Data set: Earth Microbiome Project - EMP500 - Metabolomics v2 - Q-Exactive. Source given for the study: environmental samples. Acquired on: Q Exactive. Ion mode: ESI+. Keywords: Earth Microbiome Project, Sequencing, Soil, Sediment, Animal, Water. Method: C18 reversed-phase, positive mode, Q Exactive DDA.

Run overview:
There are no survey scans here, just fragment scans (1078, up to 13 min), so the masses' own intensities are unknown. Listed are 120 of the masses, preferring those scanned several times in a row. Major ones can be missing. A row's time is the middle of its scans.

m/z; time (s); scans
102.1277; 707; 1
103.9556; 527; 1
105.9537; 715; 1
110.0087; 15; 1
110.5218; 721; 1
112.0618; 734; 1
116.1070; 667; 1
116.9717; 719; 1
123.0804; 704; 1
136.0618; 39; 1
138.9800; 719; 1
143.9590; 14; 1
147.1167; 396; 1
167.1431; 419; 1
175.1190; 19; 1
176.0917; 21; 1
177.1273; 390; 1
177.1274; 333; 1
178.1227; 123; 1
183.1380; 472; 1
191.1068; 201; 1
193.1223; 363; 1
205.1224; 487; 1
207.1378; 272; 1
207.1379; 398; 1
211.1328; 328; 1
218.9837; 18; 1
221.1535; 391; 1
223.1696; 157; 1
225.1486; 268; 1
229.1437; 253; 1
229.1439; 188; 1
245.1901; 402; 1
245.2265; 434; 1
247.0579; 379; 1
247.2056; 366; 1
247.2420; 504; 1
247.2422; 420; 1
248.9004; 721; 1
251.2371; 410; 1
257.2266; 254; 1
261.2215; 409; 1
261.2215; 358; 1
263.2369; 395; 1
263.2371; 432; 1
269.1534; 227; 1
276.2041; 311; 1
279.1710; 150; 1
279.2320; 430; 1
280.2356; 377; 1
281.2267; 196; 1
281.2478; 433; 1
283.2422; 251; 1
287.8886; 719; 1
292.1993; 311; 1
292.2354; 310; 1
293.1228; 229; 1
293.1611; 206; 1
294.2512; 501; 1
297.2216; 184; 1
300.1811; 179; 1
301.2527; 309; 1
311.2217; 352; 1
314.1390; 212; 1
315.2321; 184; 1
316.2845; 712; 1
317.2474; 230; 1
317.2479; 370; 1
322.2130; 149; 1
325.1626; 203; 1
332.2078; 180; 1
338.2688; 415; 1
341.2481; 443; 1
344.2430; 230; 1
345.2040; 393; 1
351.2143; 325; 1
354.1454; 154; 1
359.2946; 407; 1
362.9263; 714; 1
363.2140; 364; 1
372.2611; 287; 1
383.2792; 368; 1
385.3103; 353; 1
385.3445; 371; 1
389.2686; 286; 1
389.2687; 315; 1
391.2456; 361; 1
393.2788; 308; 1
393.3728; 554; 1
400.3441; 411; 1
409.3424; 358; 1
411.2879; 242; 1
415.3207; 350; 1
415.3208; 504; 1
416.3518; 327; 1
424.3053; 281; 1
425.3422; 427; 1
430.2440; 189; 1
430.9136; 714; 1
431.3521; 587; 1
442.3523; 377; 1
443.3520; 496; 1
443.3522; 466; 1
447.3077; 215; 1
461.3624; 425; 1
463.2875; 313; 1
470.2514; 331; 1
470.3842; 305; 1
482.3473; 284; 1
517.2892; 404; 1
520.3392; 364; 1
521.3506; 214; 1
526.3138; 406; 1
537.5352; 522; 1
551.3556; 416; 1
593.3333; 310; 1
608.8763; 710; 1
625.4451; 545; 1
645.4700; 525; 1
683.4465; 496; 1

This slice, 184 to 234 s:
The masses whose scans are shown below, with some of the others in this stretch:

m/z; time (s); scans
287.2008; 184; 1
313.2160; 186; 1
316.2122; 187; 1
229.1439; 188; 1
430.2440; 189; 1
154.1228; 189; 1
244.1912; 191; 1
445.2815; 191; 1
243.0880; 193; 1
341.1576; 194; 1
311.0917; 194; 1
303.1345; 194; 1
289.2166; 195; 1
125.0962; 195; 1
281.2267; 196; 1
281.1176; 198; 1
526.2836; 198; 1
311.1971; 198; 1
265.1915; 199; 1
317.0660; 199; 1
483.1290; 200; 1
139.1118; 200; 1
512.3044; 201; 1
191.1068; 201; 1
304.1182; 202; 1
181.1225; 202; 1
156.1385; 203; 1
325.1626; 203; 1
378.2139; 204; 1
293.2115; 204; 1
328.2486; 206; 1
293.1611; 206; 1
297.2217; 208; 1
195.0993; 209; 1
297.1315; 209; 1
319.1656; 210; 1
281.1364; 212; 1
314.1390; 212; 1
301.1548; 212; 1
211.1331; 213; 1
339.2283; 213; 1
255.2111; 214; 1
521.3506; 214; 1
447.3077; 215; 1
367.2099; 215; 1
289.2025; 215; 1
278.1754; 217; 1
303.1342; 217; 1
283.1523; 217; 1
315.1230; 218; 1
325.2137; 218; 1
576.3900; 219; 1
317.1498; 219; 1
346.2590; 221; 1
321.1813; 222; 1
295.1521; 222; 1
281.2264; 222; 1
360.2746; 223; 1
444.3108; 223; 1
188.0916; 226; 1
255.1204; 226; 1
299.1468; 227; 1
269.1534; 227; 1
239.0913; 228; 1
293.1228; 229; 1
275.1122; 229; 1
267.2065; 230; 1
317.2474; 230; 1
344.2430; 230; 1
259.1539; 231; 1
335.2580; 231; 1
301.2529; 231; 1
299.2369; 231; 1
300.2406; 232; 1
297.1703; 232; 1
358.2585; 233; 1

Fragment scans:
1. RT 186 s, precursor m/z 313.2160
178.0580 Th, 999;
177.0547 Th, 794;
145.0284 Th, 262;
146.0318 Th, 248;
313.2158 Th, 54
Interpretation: Composition C21H29O2+; not identified further. A better scan would help confirm this. Some main peaks are unassigned, so the spectrum may be mixed.

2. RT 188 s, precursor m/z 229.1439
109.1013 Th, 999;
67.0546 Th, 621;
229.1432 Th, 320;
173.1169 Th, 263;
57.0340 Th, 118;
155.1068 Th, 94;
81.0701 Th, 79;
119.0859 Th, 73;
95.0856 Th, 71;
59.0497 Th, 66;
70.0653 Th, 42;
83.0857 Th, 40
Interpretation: C12H21O4+; most likely C12H20O4 as [M+H]+. No structure assigned. Estimated probability 0.98.
Peak assignments: 57.0340: C3H5O+ | 59.0497: C3H7O+ | 67.0546: C5H7+ | 81.0701: C6H9+ | 83.0857: C6H11+ | 95.0856: C7H11+ | 109.1013: C8H13+ | 119.0859: C9H11+ | 155.1068: C9H15O2+ (C3H6O2 lost) | 173.1169: C9H17O3+ (C3H4O lost) | 229.1432: C12H21O4+ precursor

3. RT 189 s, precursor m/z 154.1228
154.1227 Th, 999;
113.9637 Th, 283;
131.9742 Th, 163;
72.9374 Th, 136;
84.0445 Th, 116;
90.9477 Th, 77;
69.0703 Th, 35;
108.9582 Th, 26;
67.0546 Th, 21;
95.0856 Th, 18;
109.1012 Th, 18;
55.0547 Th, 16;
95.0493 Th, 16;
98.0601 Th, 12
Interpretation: Composition C9H16NO+; not identified further.

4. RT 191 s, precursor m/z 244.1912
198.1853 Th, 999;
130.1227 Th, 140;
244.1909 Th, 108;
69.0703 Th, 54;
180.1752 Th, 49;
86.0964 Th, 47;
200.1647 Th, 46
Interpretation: C13H26NO3+; most likely C13H25NO3 as [M+H]+. No structure assigned. Estimated probability 0.98. Likely class: Carboxylic acids and derivatives.
Peak assignments: 69.0703: C5H9+ | 86.0964: C5H12N+ | 130.1227: C7H16NO+ | 180.1752: C12H22N+ (CH2O2 + H2O lost) | 198.1853: C12H24NO+ (CH2O2 lost) | 200.1647: C11H22NO2+ (C2H4O lost) | 244.1909: C13H26NO3+ precursor

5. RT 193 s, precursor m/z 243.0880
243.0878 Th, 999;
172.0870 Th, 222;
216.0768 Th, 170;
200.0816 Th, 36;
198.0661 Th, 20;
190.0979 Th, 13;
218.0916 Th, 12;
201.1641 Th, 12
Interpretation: lumichrome, C12H10N4O2, [M+H]+, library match (level 2). SMILES Cc1cc2nc3nc(O)nc(O)c3nc2cc1C.
Peak assignments: 172.0870: C10H10N3+ (C2HNO2 lost) | 198.0661: C11H8N3O+ (CH3NO lost) | 200.0816: C11H10N3O+ (HNCO lost) | 216.0768: C11H10N3O2+ (HCN lost) | 243.0878: C12H11N4O2+ precursor

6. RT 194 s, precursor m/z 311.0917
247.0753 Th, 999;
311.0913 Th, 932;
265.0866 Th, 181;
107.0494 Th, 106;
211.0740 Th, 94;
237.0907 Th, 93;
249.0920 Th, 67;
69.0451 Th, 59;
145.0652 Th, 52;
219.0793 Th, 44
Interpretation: C18H15O5+; most likely C18H14O5 as [M+H]+. No structure assigned. Estimated probability 0.95.
Peak assignments: 107.0494: C7H7O+ | 145.0652: C10H9O+ | 237.0907: C16H13O2+ (C2H2O3 lost) | 247.0753: C17H11O2+ (CH2O2 + H2O lost) | 249.0920: C17H13O2+ (CH2O3 lost) | 265.0866: C17H13O3+ (CH2O2 lost) | 311.0913: C18H15O5+ precursor

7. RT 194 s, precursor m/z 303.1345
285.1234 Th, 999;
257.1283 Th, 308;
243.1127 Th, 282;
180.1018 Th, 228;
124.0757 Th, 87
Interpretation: Tentative composition C16H19N2O4+. Estimated probability 0.53.
Peak assignments: 124.0757: C7H10NO+ | 180.1018: C10H14NO2+ | 243.1127: C14H15N2O2+ (C2H4O2 lost) | 257.1283: C15H17N2O2+ (CH2O2 lost) | 285.1234: C16H17N2O3+ (H2O lost)

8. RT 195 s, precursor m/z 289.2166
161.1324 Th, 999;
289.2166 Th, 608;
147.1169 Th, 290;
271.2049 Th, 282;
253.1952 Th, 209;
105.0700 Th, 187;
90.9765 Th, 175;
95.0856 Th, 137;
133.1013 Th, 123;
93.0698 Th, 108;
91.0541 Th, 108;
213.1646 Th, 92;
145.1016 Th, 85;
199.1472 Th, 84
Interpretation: Composition C19H29O2+; not identified further. Estimated probability 1.00.
Peak assignments: 91.0541: C7H7+ | 93.0698: C7H9+ | 95.0856: C7H11+ | 105.0700: C8H9+ | 145.1016: C11H13+ | 147.1169: C11H15+ | 161.1324: C12H17+ | 213.1646: C16H21+ (C3H8O2 lost) | 253.1952: C19H25+ (2 H2O lost) | 271.2049: C19H27O+ (H2O lost) | 289.2166: C19H29O2+ precursor

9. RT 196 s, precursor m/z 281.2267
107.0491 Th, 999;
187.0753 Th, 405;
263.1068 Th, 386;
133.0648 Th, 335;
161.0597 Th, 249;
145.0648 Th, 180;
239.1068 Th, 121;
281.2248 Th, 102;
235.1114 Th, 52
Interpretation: Composition C21H29+; not identified further. A better scan would help confirm this. Some main peaks are unassigned, so the spectrum may be mixed.

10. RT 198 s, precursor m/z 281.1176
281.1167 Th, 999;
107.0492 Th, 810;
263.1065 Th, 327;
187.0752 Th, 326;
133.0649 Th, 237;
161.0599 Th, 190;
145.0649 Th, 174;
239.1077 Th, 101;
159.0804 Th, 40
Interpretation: Composition C18H17O3+; not identified further. Estimated probability 1.00.
Peak assignments: 107.0492: C7H7O+ | 133.0649: C9H9O+ | 145.0649: C10H9O+ | 159.0804: C11H11O+ | 161.0599: C10H9O2+ | 187.0752: C12H11O2+ (C6H6O lost) | 239.1077: C16H15O2+ (C2H2O lost) | 263.1065: C18H15O2+ (H2O lost) | 281.1167: C18H17O3+ precursor

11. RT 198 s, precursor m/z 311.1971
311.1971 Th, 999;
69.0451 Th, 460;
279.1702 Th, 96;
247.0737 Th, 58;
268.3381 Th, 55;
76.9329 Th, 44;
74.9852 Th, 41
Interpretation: Tentative composition C16H27N2O4+. A better scan would help confirm this. Estimated probability 0.64.
Peak assignments: 69.0451: C3H5N2+ | 279.1702: C15H23N2O3+ (CH4O lost) | 311.1971: C16H27N2O4+ precursor

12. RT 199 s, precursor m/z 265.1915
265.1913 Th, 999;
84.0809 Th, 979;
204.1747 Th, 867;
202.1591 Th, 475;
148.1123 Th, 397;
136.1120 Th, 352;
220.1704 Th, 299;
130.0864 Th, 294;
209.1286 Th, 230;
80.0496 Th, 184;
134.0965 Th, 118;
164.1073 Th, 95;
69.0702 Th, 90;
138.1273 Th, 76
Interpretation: Tentative composition C15H25N2O2+. Estimated probability 0.79. Likely class: Carboxylic acids and derivatives.
Peak assignments: 69.0702: C5H9+ | 80.0496: C5H6N+ | 84.0809: C5H10N+ | 130.0864: C6H12NO2+ | 134.0965: C9H12N+ | 136.1120: C9H14N+ | 138.1273: C9H16N+ | 148.1123: C10H14N+ | 164.1073: C10H14NO+ | 202.1591: C14H20N+ (CH5NO2 lost) | 204.1747: C14H22N+ (CH3NO2 lost) | 209.1286: C11H17N2O2+ (C4H8 lost) | 220.1704: C14H22NO+ (CH3NO lost) | 265.1913: C15H25N2O2+ precursor

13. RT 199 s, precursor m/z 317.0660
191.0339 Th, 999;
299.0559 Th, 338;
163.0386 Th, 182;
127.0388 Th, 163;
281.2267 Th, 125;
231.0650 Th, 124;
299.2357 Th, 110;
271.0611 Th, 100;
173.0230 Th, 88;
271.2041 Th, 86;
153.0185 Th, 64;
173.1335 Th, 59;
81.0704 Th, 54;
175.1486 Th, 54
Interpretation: Composition C16H13O7+; not identified further. Estimated probability 1.00.
Peak assignments: 127.0388: C6H7O3+ | 153.0185: C7H5O4+ | 163.0386: C9H7O3+ | 191.0339: C10H7O4+ | 231.0650: C13H11O4+ (C3H2O3 lost) | 271.0611: C15H11O5+ (CH2O2 lost) | 299.0559: C16H11O6+ (H2O lost)

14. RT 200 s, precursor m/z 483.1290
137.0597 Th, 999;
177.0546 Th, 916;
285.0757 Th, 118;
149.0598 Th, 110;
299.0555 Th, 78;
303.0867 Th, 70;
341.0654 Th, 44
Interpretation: C25H23O10+; most likely C25H22O10 as [M+H]+. No structure assigned. Estimated probability 0.96.
Peak assignments: 137.0597: C8H9O2+ | 149.0598: C9H9O2+ | 177.0546: C10H9O3+ | 285.0757: C16H13O5+ | 299.0555: C16H11O6+ | 303.0867: C16H15O6+ | 341.0654: C18H13O7+

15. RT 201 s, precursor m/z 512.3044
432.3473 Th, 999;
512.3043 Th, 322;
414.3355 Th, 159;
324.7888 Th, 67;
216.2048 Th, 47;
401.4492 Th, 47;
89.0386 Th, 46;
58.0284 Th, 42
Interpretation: Tentative composition C27H46NO6S+. Estimated probability 0.73.
Peak assignments: 58.0284: C2H4NO+ | 89.0386: C7H5+ | 414.3355: C27H44NO2+ (H2O4S lost) | 432.3473: C27H46NO3+ (SO3 lost) | 512.3043: C27H46NO6S+ precursor

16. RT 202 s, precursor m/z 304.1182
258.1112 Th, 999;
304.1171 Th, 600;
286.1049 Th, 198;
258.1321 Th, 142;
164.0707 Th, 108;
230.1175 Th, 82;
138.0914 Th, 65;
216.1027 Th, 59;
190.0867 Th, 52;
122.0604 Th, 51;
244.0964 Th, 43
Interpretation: Composition C16H18NO5+; not identified further.

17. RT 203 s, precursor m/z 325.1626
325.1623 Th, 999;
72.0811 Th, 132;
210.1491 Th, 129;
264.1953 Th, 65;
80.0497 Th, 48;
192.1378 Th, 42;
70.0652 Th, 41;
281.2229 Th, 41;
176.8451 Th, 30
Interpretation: By mass alone: 80.0497 C5H6N+, 72.0811 C4H10N+, 70.0652 C4H8N+. Often a marker: 70.0652 (proline immonium); isomers are possible.

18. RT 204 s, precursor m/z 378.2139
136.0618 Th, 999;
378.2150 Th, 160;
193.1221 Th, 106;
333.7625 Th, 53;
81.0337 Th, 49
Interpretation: Tentative composition C18H28N5O4+. Estimated probability 0.70.
Candidates for C18H27N5O4 [M+H]+, with the chance of each: COC(=O)CCCCCCCC1OC(n2cnc3c(N)ncnc32)CC1O (in silico): 0.13 | other: 0.87
Peak assignments: 81.0337: C5H5O+ | 136.0618: C5H6N5+ | 193.1221: C12H17O2+ | 378.2150: C18H28N5O4+ precursor

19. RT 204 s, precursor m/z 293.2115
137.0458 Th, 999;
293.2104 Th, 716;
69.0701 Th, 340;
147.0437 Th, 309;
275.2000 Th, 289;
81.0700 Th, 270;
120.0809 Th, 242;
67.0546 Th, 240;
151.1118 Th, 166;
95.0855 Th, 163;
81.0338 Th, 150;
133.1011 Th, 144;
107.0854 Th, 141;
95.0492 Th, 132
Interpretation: Losses from the precursor: H2O to 275.2000. By mass alone: 151.1118 C10H15O+, 107.0854 C8H11+, 95.0855 C7H11+, 95.0492 C6H7O+, 81.0700 C6H9+, 81.0338 C5H5O+, 69.0701 C5H9+, 67.0546 C5H7+.

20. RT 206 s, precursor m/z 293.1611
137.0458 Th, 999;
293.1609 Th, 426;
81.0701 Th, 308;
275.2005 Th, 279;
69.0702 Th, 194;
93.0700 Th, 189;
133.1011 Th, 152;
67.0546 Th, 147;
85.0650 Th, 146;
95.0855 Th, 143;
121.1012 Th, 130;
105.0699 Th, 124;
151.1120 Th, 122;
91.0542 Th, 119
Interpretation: Tentative composition C13H26NO4S+. What was isolated is the M+1 isotope of that ion. Estimated probability 0.81.

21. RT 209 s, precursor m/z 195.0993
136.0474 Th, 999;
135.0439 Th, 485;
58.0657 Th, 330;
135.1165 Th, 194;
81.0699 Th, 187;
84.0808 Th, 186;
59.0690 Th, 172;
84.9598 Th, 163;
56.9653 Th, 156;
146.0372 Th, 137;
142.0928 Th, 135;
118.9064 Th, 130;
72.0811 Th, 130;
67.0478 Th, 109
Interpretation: By mass alone: 84.0808 C5H10N+, 81.0699 C6H9+, 72.0811 C4H10N+. Often a marker: 84.0808 (lysine or pipecolate immonium); isomers are possible.

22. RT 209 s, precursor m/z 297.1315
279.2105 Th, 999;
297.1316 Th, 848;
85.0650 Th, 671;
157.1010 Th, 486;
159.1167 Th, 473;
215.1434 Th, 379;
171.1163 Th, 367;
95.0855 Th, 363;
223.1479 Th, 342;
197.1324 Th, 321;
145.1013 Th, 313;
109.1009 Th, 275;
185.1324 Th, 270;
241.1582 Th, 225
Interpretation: Tentative composition C13H22NaO6+. Another ion of the same compound would help confirm this.

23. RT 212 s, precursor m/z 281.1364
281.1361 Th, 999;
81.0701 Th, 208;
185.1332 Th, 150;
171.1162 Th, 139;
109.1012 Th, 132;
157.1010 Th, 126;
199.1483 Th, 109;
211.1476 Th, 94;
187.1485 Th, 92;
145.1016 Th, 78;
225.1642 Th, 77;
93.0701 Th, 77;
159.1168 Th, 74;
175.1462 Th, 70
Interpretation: Tentative composition C13H22NaO5+. Another ion of the same compound would help confirm this. Estimated probability 0.81.
Peak assignments: 81.0701: C6H9+ | 93.0701: C7H9+ | 109.1012: C8H13+ | 145.1016: C11H13+ | 157.1010: C12H13+ | 159.1168: C12H15+ | 281.1361: C13H22NaO5+ precursor

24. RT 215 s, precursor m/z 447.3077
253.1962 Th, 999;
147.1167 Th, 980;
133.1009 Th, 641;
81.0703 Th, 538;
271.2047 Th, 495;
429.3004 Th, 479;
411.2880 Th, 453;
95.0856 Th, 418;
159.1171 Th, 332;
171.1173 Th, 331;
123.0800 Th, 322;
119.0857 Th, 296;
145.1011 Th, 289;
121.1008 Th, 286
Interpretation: By mass alone: 171.1173 C13H15+, 159.1171 C12H15+, 147.1167 C11H15+, 145.1011 C11H13+, 123.0800 C8H11O+, 119.0857 C9H11+, 95.0856 C7H11+, 81.0703 C6H9+.

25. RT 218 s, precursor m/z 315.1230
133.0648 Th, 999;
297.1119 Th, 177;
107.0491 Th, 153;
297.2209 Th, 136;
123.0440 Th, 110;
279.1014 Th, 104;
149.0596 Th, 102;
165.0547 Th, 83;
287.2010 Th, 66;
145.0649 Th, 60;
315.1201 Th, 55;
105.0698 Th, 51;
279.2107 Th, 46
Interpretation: C18H19O5+; most likely C18H18O5 as [M+H]+. No structure assigned. Estimated probability 0.95. Likely class: Furanoid lignans.
Candidates for C18H18O5 [M+H]+, with the chance of each: 5-Hydroxyenterolactone, O=C1OCC(Cc2cccc(O)c2)C1Cc1cc(O)cc(O)c1: 0.26 | 4'-Hydroxyenterolactone, O=C1OCC(Cc2ccc(O)c(O)c2)C1Cc1cccc(O)c1: 0.10 | 4-Hydroxyenterolactone, O=C1OCC(Cc2cccc(O)c2)C1Cc1ccc(O)c(O)c1: 0.08 | 6'-Hydroxyenterolactone, O=C1OCC(Cc2cc(O)ccc2O)C1Cc1cccc(O)c1: 0.04 | 6-Hydroxyenterolactone, O=C1OCC(Cc2cccc(O)c2)C1Cc1cc(O)ccc1O: 0.04 | other: 0.48
Peak assignments: 105.0698: C8H9+ | 107.0491: C7H7O+ | 123.0440: C7H7O2+ | 133.0648: C9H9O+ | 145.0649: C10H9O+ | 149.0596: C9H9O2+ | 165.0547: C9H9O3+ | 279.1014: C18H15O3+ (2 H2O lost) | 297.1119: C18H17O4+ (H2O lost) | 315.1201: C18H19O5+ precursor

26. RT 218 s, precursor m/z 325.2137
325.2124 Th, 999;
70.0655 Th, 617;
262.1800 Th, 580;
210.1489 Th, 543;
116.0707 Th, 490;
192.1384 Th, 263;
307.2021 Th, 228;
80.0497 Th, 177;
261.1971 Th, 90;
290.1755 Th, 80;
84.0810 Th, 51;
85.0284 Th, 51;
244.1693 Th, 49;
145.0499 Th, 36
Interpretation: Tentative composition C17H29N2O4+. Estimated probability 0.78.
Peak assignments: 70.0655: C4H8N+ | 80.0497: C5H6N+ | 84.0810: C5H10N+ | 85.0284: C4H5O2+ | 116.0707: C5H10NO2+ | 145.0499: C6H9O4+ | 192.1384: C12H18NO+ | 210.1489: C12H20NO2+ | 244.1693: C16H22NO+ | 261.1971: C16H25N2O+ (CH2O2 + H2O lost) | 262.1800: C16H24NO2+ (CH5NO2 lost) | 290.1755: C17H24NO3+ (H2O + NH3 lost) | 307.2021: C17H27N2O3+ (H2O lost) | 325.2124: C17H29N2O4+ precursor

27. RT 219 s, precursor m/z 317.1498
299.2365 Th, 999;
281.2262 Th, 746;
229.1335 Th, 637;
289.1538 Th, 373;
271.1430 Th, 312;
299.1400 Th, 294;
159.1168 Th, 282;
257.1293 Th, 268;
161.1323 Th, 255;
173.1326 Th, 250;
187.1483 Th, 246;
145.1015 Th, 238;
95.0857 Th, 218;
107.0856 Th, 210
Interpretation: C17H21N2O4+; most likely C17H20N2O4 as [M+H]+. No structure assigned. Estimated probability 0.79. Likely class: Tetrapyrroles and derivatives. A better scan would help confirm this.
Candidates for C17H20N2O4 [M+H]+, with the chance of each: CCC1=C(C)C(=O)NC1=Cc1[nH]c(C=O)c(CCC(=O)O)c1C (in silico): 0.10 | CCC1=C(C)C(=Cc2[nH]c(C=O)c(CCC(=O)O)c2C)NC1=O (in silico): 0.04 | other: 0.86
Peak assignments: 95.0857: C7H11+ | 107.0856: C8H11+ | 145.1015: C11H13+ | 159.1168: C12H15+ | 161.1323: C12H17+ | 173.1326: C13H17+ | 187.1483: C14H19+ | 229.1335: C14H17N2O+ (C3H4O3 lost) | 257.1293: C15H17N2O2+ (C2H4O2 lost) | 289.1538: C16H21N2O3+ (CO lost) | 299.1400: C17H19N2O3+ (H2O lost)

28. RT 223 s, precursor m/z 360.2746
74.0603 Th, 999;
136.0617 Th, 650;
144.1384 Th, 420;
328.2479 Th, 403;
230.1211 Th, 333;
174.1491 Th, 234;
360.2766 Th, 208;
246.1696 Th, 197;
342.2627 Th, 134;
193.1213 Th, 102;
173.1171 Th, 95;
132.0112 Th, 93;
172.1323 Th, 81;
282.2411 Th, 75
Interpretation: Tentative composition C19H38NO5+. Estimated probability 0.89.
Peak assignments: 74.0603: C3H8NO+ | 144.1384: C8H18NO+ | 172.1323: C9H18NO2+ | 173.1171: C9H17O3+ | 174.1491: C9H20NO2+ | 246.1696: C12H24NO4+ | 328.2479: C18H34NO4+ (CH4O lost) | 360.2766: C19H38NO5+ precursor

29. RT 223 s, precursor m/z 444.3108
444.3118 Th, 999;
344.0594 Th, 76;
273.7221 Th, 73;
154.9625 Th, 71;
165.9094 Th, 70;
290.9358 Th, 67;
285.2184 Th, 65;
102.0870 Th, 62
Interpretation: Composition C27H42NO4+; not identified further. A better scan would help confirm this.

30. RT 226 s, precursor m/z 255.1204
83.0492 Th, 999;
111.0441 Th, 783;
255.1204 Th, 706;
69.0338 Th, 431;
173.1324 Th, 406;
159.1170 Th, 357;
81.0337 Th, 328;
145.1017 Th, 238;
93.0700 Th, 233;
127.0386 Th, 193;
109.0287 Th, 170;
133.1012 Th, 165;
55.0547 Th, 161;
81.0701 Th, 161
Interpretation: Tentative formulas, best first: C11H20NaO5+ 0.08. By mass alone: 145.1017 C11H13+, 127.0386 C6H7O3+, 93.0700 C7H9+, 83.0492 C5H7O+, 81.0701 C6H9+, 69.0338 C4H5O+, 55.0547 C4H7+.

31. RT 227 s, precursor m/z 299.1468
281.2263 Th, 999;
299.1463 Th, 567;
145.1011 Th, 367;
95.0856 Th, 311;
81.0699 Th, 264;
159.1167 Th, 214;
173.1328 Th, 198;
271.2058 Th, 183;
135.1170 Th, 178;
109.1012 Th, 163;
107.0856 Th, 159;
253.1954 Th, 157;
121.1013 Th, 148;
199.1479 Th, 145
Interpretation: By mass alone: 173.1328 C13H17+, 159.1167 C12H15+, 145.1011 C11H13+, 109.1012 C8H13+, 107.0856 C8H11+, 95.0856 C7H11+, 81.0699 C6H9+.

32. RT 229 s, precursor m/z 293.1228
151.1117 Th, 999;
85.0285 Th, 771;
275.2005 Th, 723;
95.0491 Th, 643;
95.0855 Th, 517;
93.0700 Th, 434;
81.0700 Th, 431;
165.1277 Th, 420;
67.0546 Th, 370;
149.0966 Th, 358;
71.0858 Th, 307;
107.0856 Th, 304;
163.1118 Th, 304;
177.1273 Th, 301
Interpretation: Tentative composition C12H21O8+. Another ion of the same compound would help confirm this. Estimated probability 0.87.
Peak assignments: 67.0546: C5H7+ | 71.0858: C5H11+ | 81.0700: C6H9+ | 85.0285: C4H5O2+ | 93.0700: C7H9+ | 95.0491: C6H7O+ | 95.0855: C7H11+ | 107.0856: C8H11+ | 149.0966: C10H13O+ | 151.1117: C10H15O+ | 163.1118: C11H15O+

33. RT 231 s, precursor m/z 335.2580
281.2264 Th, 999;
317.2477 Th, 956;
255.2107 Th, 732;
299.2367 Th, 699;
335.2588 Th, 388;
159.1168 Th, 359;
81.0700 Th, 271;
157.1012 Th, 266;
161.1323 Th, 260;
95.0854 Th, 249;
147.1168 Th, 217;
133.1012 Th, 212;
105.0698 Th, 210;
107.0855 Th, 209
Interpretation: [M+H]+ of C21H34O3; a weak lead is 11-Keto-pregnanediol, CC(O)C1CCC2C3CCC4CC(O)CCC4(C)C3C(=O)CC12C or something close to it. Estimated probability 0.63. Likely class: Steroids and steroid derivatives.
Peak assignments: 81.0700: C6H9+ | 95.0854: C7H11+ | 105.0698: C8H9+ | 107.0855: C8H11+ | 147.1168: C11H15+ | 157.1012: C12H13+ | 159.1168: C12H15+ | 161.1323: C12H17+ | 255.2107: C19H27+ | 281.2264: C21H29+ (3 H2O lost) | 299.2367: C21H31O+ (2 H2O lost) | 317.2477: C21H33O2+ (H2O lost) | 335.2588: C21H35O3+ precursor

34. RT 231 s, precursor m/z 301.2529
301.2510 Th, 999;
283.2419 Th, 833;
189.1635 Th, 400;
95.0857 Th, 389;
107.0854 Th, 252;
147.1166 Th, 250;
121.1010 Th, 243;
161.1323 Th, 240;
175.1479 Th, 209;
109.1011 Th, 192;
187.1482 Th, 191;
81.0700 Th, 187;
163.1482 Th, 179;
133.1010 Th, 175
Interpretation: Losses from the precursor: H2O to 283.2419. By mass alone: 163.1482 C12H19+, 161.1323 C12H17+, 147.1166 C11H15+, 109.1011 C8H13+, 107.0854 C8H11+, 95.0857 C7H11+, 81.0700 C6H9+.

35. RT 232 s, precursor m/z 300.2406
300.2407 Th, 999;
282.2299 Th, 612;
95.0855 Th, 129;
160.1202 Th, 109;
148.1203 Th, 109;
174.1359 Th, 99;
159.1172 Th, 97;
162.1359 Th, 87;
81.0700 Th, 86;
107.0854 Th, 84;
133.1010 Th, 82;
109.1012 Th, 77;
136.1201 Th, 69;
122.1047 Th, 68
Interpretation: Composition C21H31O+; not identified further. What was isolated is the M+1 isotope of that ion.

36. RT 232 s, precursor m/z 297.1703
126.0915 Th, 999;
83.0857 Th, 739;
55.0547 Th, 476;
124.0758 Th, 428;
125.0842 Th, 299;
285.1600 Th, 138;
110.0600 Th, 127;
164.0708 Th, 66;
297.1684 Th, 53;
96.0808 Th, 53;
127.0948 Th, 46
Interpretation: Tentative composition C16H25O5+. A better scan would help confirm this. Some main peaks are unassigned, so the spectrum may be mixed.

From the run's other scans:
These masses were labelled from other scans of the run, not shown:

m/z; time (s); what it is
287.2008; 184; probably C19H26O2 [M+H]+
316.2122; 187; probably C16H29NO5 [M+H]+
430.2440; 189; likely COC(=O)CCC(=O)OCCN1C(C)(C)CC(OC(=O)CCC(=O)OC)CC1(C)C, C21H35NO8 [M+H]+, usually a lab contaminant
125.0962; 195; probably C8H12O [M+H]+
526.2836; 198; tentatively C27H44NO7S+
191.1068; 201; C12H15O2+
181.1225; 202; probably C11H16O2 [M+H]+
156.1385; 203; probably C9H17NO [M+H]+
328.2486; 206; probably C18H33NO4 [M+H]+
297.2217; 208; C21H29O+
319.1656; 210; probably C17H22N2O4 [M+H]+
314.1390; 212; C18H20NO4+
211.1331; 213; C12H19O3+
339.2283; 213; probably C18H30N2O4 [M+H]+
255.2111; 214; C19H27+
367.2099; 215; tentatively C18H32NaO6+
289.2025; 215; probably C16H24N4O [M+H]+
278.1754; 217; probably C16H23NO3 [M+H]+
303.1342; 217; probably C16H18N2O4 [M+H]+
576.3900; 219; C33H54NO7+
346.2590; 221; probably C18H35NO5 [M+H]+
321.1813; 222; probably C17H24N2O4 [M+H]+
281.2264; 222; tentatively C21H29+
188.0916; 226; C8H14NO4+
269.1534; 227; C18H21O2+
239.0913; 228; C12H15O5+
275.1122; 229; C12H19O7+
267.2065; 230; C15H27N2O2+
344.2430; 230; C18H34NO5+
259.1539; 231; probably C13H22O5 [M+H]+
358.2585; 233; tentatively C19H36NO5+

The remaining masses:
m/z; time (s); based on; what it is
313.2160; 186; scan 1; probably C21H29O2+ (the spectrum may be mixed)
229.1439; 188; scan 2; probably C12H20O4 [M+H]+
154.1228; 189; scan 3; probably C9H16NO+
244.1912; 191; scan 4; probably C13H25NO3 [M+H]+
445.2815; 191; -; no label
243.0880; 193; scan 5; putatively lumichrome, C12H10N4O2 [M+H]+
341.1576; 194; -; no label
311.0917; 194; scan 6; probably C18H14O5 [M+H]+
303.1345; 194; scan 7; tentatively C16H19N2O4+
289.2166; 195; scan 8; C19H29O2+
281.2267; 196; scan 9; probably C21H29+ (the spectrum may be mixed)
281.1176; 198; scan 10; C18H17O3+
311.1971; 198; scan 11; tentatively C16H27N2O4+
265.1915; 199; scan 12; tentatively C15H25N2O2+
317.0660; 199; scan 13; C16H13O7+
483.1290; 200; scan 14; probably C25H22O10 [M+H]+
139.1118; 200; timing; probably [M+H-NH3]+ of the molecule that gives 156.1385 (C9H17NO)
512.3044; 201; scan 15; tentatively C27H46NO6S+
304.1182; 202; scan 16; probably C16H18NO5+
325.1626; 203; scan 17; no label
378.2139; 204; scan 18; tentatively C18H28N5O4+
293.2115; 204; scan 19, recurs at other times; no label (perhaps background, or a peak's tail)
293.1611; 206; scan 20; perhaps an isotope peak of C13H26NO4S+
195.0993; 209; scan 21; no label
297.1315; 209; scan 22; tentatively C13H22NaO6+
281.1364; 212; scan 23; tentatively C13H22NaO5+
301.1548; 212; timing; probably [M+H-H2O]+ of the molecule that gives 319.1656 (C17H22N2O4)
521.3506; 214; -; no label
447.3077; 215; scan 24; no label
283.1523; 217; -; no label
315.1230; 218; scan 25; probably C18H18O5 [M+H]+
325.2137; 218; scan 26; tentatively C17H29N2O4+
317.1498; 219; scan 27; probably C17H20N2O4 [M+H]+
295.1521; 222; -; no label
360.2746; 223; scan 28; tentatively C19H38NO5+
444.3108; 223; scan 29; probably C27H42NO4+
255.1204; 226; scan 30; no label
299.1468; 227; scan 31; no label
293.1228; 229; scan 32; tentatively C12H21O8+
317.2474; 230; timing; probably [M+H-H2O]+ of the molecule that gives 335.2580 (tentatively 11-Keto-pregnanediol or an isomer)
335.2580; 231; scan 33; tentatively 11-Keto-pregnanediol or an isomer, C21H34O3 [M+H]+
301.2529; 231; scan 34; no label
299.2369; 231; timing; probably [M+H-2H2O]+ of the molecule that gives 335.2580 (tentatively 11-Keto-pregnanediol or an isomer)
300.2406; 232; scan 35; perhaps an isotope peak of C21H31O+
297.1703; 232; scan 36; tentatively C16H25O5+ (the spectrum may be mixed)

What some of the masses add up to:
- At 203 s, 2 masses probably come from one molecule, C9H17NO: 156.1385 [M+H]+ and 139.1118 [M+H-NH3]+.
- At 210 s, 2 masses probably come from one molecule, C17H22N2O4: 319.1656 [M+H]+ and 301.1548 [M+H-H2O]+.
- At 231 s, 3 masses probably come from one molecule, tentatively 11-Keto-pregnanediol or an isomer (C21H34O3): 335.2580 [M+H]+, 317.2474 [M+H-H2O]+ and 299.2369 [M+H-2H2O]+.